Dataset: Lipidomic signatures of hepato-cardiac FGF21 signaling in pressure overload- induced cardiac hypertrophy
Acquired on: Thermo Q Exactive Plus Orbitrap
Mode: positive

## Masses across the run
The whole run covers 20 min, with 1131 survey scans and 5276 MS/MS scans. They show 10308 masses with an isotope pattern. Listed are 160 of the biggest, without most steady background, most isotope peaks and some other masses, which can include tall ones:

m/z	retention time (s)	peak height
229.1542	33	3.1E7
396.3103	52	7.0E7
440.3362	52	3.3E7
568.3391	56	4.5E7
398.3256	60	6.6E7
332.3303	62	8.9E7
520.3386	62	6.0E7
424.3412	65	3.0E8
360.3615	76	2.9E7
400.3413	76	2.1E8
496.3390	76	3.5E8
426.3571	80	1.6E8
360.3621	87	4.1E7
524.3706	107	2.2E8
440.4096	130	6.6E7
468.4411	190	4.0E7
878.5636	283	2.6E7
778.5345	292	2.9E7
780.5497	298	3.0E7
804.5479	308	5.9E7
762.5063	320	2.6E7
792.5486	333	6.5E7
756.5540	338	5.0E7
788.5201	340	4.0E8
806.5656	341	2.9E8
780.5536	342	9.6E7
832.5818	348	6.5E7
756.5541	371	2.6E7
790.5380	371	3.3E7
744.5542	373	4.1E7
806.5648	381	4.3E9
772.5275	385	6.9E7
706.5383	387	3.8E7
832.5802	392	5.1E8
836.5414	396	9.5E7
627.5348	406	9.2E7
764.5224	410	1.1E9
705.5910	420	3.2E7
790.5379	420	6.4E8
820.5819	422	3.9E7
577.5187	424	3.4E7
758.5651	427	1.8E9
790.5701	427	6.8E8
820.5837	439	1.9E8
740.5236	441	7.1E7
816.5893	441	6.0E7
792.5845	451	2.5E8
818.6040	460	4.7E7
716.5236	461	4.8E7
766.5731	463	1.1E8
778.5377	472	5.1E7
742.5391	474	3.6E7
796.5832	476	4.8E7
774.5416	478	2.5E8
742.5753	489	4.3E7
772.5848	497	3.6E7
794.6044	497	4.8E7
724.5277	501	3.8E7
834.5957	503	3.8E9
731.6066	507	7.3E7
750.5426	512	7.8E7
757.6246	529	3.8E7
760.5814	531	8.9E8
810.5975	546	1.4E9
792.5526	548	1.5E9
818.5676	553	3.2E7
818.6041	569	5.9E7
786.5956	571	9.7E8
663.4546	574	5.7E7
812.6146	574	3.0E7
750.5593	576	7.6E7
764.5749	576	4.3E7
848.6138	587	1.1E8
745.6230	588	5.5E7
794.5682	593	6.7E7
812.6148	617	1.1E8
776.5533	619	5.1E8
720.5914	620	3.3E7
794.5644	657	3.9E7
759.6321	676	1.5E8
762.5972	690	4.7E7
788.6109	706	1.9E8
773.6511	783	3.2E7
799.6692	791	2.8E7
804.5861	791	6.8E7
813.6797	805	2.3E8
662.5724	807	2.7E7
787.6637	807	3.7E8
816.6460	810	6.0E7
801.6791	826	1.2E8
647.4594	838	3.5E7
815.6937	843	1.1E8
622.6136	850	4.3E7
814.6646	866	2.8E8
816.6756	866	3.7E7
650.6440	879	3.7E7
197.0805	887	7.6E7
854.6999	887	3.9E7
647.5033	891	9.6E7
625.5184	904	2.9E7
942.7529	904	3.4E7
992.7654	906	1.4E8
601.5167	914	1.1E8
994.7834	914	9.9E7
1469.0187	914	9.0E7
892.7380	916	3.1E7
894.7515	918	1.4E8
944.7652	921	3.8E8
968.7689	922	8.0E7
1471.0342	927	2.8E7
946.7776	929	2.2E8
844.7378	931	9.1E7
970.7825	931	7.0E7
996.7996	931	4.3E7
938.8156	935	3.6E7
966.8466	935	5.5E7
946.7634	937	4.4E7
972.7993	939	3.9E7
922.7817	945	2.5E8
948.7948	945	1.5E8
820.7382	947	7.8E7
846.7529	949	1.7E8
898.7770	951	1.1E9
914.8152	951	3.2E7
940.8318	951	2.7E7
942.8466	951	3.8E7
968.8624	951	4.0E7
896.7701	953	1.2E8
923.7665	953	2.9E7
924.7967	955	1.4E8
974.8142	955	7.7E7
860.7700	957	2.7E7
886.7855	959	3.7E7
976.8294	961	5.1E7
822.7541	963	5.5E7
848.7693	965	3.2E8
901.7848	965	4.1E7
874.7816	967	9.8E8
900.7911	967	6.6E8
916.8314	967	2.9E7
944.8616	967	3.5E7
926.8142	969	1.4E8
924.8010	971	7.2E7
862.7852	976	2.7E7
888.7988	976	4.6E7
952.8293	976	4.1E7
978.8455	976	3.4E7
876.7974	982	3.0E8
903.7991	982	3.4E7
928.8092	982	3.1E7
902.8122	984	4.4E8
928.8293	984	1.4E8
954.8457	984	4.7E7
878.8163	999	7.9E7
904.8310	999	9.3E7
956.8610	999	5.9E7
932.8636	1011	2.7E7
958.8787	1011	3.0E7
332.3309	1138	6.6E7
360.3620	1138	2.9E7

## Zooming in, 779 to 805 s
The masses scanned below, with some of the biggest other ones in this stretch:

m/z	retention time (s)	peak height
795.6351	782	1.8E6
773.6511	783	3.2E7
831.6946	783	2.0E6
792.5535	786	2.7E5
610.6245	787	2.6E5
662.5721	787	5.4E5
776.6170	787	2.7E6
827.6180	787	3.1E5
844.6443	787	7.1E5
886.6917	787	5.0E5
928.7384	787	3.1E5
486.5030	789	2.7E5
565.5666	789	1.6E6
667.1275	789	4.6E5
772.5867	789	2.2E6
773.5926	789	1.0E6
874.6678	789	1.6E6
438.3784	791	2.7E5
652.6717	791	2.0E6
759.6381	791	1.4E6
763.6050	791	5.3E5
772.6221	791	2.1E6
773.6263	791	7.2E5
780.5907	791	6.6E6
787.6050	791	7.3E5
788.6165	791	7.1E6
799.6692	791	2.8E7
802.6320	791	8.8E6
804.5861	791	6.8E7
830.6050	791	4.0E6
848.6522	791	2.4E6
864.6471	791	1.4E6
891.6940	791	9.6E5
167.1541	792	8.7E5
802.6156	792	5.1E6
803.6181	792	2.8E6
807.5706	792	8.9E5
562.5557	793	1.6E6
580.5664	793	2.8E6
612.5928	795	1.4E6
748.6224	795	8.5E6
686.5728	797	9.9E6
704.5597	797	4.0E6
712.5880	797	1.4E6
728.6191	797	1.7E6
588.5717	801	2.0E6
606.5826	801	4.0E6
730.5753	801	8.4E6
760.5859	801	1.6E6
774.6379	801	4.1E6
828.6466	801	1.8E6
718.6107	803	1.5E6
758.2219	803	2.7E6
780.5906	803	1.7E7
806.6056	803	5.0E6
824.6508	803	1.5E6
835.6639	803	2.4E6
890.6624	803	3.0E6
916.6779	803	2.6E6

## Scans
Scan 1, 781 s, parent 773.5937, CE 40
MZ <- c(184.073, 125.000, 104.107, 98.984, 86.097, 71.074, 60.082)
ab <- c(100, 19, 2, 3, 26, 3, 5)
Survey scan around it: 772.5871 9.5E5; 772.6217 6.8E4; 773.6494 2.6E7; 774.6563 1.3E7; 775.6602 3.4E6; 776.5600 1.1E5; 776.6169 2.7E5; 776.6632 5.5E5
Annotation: By mass alone: 86.097 C5H12N+, 60.082 C3H10N+. No formula scored well. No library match. The spectrum may be mixed.

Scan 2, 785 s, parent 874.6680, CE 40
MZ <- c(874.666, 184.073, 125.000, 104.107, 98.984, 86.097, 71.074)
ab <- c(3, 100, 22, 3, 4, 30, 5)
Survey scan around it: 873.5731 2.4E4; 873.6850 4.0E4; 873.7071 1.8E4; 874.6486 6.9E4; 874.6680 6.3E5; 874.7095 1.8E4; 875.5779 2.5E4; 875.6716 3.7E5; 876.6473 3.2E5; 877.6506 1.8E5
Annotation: Lipid: PC O-44:7 (C52H92NO7P, [M+H]+). Only the total of carbons and double bonds is known.
Assigned peaks:
874.666: C52H93NO7P+ precursor
184.073: C5H15NO4P+
125.000: C2H6O4P+
98.984: H4O4P+
86.097: C5H12N+

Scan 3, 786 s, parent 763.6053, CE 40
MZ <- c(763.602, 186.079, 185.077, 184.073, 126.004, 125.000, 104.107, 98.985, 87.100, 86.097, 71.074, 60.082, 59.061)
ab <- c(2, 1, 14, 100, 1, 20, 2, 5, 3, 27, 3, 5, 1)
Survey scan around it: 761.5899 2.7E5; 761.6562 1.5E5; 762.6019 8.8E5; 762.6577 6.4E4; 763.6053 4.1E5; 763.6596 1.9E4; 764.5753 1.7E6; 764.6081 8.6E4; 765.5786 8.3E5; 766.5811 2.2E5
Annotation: Probably PC 34:0, C42H84NO8P, as [M+H]+. The selected precursor is its M+1 isotope peak.

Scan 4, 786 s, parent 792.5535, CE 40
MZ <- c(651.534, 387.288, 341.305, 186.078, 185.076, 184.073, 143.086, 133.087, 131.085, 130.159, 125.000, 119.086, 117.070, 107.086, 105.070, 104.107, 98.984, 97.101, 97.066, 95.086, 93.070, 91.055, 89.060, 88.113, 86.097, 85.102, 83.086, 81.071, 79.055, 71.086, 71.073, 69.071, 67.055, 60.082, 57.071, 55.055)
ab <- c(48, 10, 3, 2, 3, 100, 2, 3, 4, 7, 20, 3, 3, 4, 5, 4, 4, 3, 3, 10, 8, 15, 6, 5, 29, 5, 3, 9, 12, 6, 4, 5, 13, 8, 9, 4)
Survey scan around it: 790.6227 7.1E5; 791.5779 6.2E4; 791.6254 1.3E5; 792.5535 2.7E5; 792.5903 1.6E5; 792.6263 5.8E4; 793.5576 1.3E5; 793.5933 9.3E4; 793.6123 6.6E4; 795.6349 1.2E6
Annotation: Tentative composition C45H79NO8P+. Class: Glycerophospholipids.
Assigned peaks:
184.073: C5H15NO4P+
131.085: C10H11+
130.159: C8H20N+
125.000: C2H6O4P+
105.070: C8H9+
104.107: C5H14NO+
95.086: C7H11+
93.070: C7H9+
91.055: C7H7+
88.113: C5H14N+
86.097: C5H12N+
85.102: C6H13+
81.071: C6H9+
79.055: C6H7+
71.086: C5H11+
69.071: C5H9+
67.055: C5H7+
60.082: C3H10N+
57.071: C4H9+

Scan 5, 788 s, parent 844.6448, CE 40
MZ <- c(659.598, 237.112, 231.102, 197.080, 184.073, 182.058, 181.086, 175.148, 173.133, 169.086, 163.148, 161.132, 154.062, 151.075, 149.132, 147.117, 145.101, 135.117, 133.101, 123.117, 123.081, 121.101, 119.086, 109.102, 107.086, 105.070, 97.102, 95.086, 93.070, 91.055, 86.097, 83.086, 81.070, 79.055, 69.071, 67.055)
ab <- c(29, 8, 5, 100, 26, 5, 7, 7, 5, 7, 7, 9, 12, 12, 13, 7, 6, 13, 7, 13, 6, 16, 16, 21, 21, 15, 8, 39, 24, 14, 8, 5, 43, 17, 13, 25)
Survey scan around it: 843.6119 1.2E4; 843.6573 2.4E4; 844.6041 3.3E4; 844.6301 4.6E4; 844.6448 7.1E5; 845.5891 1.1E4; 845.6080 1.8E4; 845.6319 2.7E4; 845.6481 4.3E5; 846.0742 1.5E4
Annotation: By mass alone: 163.148 C12H19+, 149.132 C11H17+, 147.117 C11H15+, 145.101 C11H13+, 135.117 C10H15+, 133.101 C10H13+, 123.117 C9H15+, 121.101 C9H13+, 119.086 C9H11+, 109.102 C8H13+, 107.086 C8H11+, 105.070 C8H9+, 97.102 C7H13+, 95.086 C7H11+, 93.070 C7H9+, 91.055 C7H7+, 86.097 C5H12N+, 83.086 C6H11+, 81.070 C6H9+, 79.055 C6H7+, 69.071 C5H9+, 67.055 C5H7+. No formula scored well. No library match.

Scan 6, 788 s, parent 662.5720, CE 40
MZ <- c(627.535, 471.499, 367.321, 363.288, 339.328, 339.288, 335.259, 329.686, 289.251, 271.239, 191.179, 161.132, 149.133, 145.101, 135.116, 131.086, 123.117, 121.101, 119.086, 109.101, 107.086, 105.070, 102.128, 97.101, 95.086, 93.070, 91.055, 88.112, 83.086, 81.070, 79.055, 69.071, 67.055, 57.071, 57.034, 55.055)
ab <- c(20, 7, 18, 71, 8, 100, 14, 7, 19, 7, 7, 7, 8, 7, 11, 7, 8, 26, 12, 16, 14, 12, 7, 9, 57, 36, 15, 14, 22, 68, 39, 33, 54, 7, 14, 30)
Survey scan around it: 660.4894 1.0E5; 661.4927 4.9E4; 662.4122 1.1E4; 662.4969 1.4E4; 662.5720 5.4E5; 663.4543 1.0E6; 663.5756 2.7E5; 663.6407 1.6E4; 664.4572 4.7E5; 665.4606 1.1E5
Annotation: Ion formula C41H76NO5+; adduct and structure open.
Assigned peaks:
627.535: C41H71O4+ (loss of H2O + NH3)
367.321: C23H43O3+
339.328: C22H43O2+
335.259: C21H35O3+
191.179: C14H23+
161.132: C12H17+
149.133: C11H17+
145.101: C11H13+
135.116: C10H15+
131.086: C10H11+
123.117: C9H15+
121.101: C9H13+
119.086: C9H11+
109.101: C8H13+
107.086: C8H11+
105.070: C8H9+
97.101: C7H13+
95.086: C7H11+
93.070: C7H9+
91.055: C7H7+
83.086: C6H11+
81.070: C6H9+
79.055: C6H7+
69.071: C5H9+
67.055: C5H7+
57.071: C4H9+
57.034: C3H5O+
55.055: C4H7+

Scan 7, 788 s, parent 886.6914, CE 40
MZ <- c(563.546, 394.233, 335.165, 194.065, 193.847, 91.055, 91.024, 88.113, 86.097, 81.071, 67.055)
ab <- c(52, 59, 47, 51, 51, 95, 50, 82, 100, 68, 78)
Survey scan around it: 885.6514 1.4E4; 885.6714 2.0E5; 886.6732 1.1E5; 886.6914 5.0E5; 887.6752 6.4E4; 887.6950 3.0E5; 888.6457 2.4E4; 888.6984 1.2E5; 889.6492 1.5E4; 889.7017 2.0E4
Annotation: Tentative composition C57H92NO6+.
Assigned peaks:
563.546: C40H69N+•
335.165: C22H23O3+
91.055: C7H7+
81.071: C6H9+
67.055: C5H7+

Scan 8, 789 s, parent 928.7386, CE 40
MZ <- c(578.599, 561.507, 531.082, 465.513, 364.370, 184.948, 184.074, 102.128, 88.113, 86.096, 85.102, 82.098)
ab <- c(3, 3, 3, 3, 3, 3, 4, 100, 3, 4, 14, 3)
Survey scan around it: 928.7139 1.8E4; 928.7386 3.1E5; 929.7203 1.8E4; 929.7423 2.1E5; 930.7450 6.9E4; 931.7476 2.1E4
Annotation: By mass alone: 102.128 C6H16N+, 85.102 C6H13+. No formula scored well. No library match.

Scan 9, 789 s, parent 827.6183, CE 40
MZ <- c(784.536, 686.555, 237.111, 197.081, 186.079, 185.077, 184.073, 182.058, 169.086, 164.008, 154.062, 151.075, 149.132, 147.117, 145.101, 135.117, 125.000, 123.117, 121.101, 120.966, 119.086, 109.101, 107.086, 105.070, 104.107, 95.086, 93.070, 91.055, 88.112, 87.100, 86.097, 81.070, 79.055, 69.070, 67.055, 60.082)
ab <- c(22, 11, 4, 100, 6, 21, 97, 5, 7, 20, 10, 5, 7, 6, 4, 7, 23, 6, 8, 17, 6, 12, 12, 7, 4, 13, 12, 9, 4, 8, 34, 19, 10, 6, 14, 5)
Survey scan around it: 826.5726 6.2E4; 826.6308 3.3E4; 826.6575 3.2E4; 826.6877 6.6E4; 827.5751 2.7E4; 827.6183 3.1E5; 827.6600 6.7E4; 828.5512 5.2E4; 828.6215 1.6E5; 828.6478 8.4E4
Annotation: By mass alone: 149.132 C11H17+, 147.117 C11H15+, 135.117 C10H15+, 123.117 C9H15+, 121.101 C9H13+, 119.086 C9H11+, 109.101 C8H13+, 107.086 C8H11+, 105.070 C8H9+, 95.086 C7H11+, 93.070 C7H9+, 91.055 C7H7+, 86.097 C5H12N+, 81.070 C6H9+, 79.055 C6H7+, 69.070 C5H9+, 67.055 C5H7+, 60.082 C3H10N+. No formula scored well. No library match.

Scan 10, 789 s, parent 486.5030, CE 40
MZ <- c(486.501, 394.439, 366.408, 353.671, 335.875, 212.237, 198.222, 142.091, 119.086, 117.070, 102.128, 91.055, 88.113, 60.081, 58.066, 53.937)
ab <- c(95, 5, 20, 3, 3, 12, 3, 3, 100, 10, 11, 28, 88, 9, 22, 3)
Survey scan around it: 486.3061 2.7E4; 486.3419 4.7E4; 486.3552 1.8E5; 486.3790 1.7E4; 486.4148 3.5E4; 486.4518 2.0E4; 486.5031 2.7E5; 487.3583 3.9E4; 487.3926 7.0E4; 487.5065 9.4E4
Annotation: Formula candidates: C34H64N+, score 0.91. Assuming C34H64N+: peaks explained: 212.237 C14H30N+, 119.086 C9H11+, 117.070 C9H9+, 102.128 C6H16N+, 91.055 C7H7+, 88.113 C5H14N+, 60.081 C3H10N+, 58.066 C3H8N+. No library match. The spectrum may be mixed.

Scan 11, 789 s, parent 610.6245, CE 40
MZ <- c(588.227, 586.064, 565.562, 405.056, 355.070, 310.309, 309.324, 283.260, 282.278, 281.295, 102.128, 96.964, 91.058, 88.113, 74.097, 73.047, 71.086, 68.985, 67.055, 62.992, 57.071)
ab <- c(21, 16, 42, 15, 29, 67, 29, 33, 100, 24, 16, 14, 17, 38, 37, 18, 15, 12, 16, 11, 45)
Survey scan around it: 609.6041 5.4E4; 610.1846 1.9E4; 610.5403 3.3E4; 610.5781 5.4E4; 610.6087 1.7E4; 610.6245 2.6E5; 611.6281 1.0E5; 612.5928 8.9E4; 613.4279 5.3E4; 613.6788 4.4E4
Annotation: By mass alone: 102.128 C6H16N+, 88.113 C5H14N+, 74.097 C4H12N+, 71.086 C5H11+, 67.055 C5H7+, 57.071 C4H9+. No formula scored well. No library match.

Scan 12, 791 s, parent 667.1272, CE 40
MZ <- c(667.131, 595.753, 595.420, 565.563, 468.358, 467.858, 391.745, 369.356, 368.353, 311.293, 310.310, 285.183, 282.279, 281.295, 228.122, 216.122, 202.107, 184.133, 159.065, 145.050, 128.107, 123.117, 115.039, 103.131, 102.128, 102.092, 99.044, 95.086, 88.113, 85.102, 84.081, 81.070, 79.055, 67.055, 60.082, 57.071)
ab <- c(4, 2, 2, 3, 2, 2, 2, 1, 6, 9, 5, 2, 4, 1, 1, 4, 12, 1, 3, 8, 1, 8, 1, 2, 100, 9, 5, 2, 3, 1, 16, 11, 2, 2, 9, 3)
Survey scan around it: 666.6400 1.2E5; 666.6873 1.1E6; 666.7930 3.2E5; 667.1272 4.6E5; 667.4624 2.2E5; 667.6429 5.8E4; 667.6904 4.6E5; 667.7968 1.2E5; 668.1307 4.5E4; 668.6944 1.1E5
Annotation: By mass alone: 123.117 C9H15+, 102.128 C6H16N+, 84.081 C5H10N+, 81.070 C6H9+, 60.082 C3H10N+. Often a marker: 84.081 (lysine or pipecolate immonium); isomers are possible. No formula scored well. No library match. The spectrum may be mixed.

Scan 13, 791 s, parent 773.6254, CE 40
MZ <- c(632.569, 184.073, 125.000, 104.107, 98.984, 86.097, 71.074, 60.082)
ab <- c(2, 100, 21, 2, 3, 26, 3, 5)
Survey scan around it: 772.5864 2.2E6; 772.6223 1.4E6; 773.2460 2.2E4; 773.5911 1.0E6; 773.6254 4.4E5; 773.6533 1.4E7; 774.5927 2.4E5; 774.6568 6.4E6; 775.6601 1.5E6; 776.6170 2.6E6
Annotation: Probably PC O-36:2, C44H86NO7P, as [M+H]+. The selected precursor is its M+1 isotope peak. The spectrum may be mixed.

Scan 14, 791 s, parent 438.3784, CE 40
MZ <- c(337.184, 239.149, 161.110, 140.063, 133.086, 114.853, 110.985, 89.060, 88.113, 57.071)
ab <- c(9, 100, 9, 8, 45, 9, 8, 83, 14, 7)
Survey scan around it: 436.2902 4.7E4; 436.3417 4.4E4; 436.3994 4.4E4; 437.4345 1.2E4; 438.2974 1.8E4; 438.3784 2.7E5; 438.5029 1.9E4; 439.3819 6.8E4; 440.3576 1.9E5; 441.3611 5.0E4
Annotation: Ion C23H52NO6+, likely [M+NH4]+ of C23H48O6; structure open. Class: Organooxygen compounds.
Assigned peaks:
239.149: C10H23O6+ (loss of C13H29N)
57.071: C4H9+
Ranked candidates for C23H48O6 [M+NH4]+:
2-[2-[2-[2-(2-tridecoxyethoxy)ethoxy]ethoxy]ethoxy]ethanol, CCCCCCCCCCCCCOCCOCCOCCOCCOCCO: 0.13
CCCCCCCCCCCC(C)OCCOCCOCCOCCOCCO (in silico): 0.08
CCCCCCCC(CCCCC)OCCOCCOCCOCCOCCO: 0.03
something else: 0.76

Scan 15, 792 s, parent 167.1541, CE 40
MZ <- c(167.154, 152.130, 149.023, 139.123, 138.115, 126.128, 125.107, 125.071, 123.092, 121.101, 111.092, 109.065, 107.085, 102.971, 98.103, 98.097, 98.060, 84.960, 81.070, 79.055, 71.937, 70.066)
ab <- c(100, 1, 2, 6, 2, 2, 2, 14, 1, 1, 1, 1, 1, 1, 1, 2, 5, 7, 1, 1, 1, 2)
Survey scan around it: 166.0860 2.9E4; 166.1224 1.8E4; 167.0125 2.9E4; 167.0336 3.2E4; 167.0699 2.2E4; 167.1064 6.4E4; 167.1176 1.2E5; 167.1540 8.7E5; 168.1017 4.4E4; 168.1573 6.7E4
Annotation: Tentative composition C10H19N2+.

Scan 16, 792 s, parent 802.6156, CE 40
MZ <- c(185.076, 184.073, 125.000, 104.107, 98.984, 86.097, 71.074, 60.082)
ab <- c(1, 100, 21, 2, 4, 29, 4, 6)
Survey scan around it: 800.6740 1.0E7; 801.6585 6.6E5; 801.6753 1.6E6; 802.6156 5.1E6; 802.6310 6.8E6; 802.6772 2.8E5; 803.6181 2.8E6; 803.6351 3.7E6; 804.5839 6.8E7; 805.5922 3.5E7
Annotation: By mass alone: 86.097 C5H12N+, 60.082 C3H10N+. No formula scored well. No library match. The spectrum may be mixed.

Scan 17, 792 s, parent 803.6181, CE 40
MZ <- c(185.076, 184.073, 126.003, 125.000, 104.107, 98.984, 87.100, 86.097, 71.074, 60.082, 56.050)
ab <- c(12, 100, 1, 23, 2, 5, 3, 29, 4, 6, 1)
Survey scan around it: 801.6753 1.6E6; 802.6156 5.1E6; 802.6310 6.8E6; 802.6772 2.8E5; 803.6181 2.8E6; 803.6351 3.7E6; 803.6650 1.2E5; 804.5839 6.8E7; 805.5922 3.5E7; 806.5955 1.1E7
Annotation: By mass alone: 86.097 C5H12N+, 60.082 C3H10N+. No formula scored well. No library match. The spectrum may be mixed.

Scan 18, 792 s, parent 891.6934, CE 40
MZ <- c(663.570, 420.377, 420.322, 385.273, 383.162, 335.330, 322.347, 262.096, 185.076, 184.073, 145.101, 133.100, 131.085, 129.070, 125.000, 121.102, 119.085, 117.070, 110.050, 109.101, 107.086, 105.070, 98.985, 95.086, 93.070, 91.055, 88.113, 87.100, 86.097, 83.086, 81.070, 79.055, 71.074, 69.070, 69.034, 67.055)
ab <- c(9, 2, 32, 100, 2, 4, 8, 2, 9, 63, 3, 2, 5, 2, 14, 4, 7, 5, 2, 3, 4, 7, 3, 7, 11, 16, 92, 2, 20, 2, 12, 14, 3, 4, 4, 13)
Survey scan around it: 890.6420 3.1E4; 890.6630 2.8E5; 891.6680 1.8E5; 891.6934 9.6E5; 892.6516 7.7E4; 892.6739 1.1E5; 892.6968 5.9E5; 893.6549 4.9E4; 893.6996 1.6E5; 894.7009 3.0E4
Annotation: Comes out with scan 2, and the two masses fit one molecule, C52H92NO7P, as [M+H]+ there and [M+NH4]+ here. Tentatively the lipid PC O-44:7 (C52H92NO7P, [M+NH4]+). This ion alone may not settle the call.
Assigned peaks:
322.347: C22H44N+
184.073: C5H15NO4P+
131.085: C10H11+
125.000: C2H6O4P+
119.085: C9H11+
117.070: C9H9+
107.086: C8H11+
105.070: C8H9+
95.086: C7H11+
93.070: C7H9+
91.055: C7H7+
88.113: C5H14N+
86.097: C5H12N+
81.070: C6H9+
79.055: C6H7+
69.070: C5H9+
67.055: C5H7+

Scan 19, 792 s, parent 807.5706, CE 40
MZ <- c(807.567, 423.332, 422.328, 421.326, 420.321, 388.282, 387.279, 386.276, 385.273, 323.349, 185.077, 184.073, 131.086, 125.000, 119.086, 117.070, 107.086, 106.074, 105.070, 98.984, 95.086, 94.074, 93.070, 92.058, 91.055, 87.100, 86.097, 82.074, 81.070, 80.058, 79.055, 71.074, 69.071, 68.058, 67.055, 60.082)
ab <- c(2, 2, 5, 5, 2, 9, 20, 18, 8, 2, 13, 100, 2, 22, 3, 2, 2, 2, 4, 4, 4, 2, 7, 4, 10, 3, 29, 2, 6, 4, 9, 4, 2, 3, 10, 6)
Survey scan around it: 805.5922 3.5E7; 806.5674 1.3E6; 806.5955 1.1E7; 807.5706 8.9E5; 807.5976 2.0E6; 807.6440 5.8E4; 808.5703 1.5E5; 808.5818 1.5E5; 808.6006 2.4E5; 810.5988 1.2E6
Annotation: Tentatively the lipid PC 38:6 (C46H80NO8P, [M+H]+). The selected precursor is its M+1 isotope peak. The spectrum may be mixed.

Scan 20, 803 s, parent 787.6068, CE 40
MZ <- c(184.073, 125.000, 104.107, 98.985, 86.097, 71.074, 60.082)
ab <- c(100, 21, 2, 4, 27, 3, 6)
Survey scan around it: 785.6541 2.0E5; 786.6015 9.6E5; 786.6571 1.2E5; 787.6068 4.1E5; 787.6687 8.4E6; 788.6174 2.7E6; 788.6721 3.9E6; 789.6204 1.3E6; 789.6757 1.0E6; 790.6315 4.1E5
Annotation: Tentative composition C44H85NO8P+. The selected precursor is its M+1 isotope peak. The spectrum may be mixed.

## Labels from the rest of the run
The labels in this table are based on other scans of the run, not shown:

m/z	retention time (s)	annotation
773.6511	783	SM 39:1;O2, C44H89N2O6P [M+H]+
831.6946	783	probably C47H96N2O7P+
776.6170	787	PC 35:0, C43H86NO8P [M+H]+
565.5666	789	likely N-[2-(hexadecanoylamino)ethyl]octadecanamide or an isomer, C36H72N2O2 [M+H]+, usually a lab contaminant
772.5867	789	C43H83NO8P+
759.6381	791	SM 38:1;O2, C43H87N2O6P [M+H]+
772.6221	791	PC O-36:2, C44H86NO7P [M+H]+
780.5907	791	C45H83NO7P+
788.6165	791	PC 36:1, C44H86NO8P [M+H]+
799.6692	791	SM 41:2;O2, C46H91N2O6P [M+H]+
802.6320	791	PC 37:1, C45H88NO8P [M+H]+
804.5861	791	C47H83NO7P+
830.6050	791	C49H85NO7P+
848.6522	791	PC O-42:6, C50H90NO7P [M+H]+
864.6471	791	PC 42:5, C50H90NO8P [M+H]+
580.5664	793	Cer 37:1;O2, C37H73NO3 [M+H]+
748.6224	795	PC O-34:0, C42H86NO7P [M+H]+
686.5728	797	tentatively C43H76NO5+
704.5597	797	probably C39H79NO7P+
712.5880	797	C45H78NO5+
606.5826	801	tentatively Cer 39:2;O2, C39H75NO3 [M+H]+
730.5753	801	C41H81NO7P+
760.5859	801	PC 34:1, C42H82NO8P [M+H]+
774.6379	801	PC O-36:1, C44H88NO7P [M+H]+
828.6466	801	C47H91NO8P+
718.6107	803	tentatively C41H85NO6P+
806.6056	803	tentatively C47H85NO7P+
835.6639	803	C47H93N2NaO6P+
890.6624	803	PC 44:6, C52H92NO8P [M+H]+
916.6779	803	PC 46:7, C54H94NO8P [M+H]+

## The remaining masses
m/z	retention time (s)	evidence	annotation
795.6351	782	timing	probably [M+Na]+ of the molecule that gives 773.6511 (SM 39:1;O2)
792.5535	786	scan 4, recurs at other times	tentatively C45H79NO8P+ (perhaps background, or a peak's tail)
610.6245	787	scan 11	unknown
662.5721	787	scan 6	C41H76NO5+
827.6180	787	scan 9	unknown
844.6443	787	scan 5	unknown
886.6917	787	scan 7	tentatively C57H92NO6+
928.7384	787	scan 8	unknown
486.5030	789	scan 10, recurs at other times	unknown (perhaps background, or a peak's tail)
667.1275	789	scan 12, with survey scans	probably an isotope peak of 666.7932
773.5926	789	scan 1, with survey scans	probably an isotope peak of 772.5867
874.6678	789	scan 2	PC O-44:7, C52H92NO7P [M+H]+
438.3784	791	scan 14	probably C23H48O6 [M+NH4]+
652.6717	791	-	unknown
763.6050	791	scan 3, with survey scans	probably an isotope peak of 762.6018
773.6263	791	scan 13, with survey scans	probably an isotope peak of 772.6221
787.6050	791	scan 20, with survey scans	probably an isotope peak of 786.6014
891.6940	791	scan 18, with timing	probably [M+NH4]+ of the molecule that gives 874.6678 (PC O-44:7)
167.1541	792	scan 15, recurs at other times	tentatively C10H19N2+ (perhaps background, or a peak's tail)
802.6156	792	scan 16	unknown
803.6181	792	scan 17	unknown
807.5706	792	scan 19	perhaps an isotope peak of C46H81NO8P+
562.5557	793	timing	probably [M+H-H2O]+ of the molecule that gives 580.5664 (Cer 37:1;O2)
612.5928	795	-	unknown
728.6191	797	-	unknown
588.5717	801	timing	probably [M+H-H2O]+ of the molecule that gives 606.5826 (tentatively Cer 39:2;O2)
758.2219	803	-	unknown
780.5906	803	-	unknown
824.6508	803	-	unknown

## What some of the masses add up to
- At 783 s, 2 masses probably come from one molecule, SM 39:1;O2 (C44H89N2O6P): 773.6511 [M+H]+ and 795.6351 [M+Na]+.
- At 789 s, 2 masses probably come from one molecule, PC O-44:7 (C52H92NO7P): 874.6678 [M+H]+ and 891.6940 [M+NH4]+.
- At 793 s, 2 masses probably come from one molecule, Cer 37:1;O2 (C37H73NO3): 580.5664 [M+H]+ and 562.5557 [M+H-H2O]+.
- At 801 s, 2 masses probably come from one molecule, tentatively Cer 39:2;O2 (C39H75NO3): 606.5826 [M+H]+ and 588.5717 [M+H-H2O]+.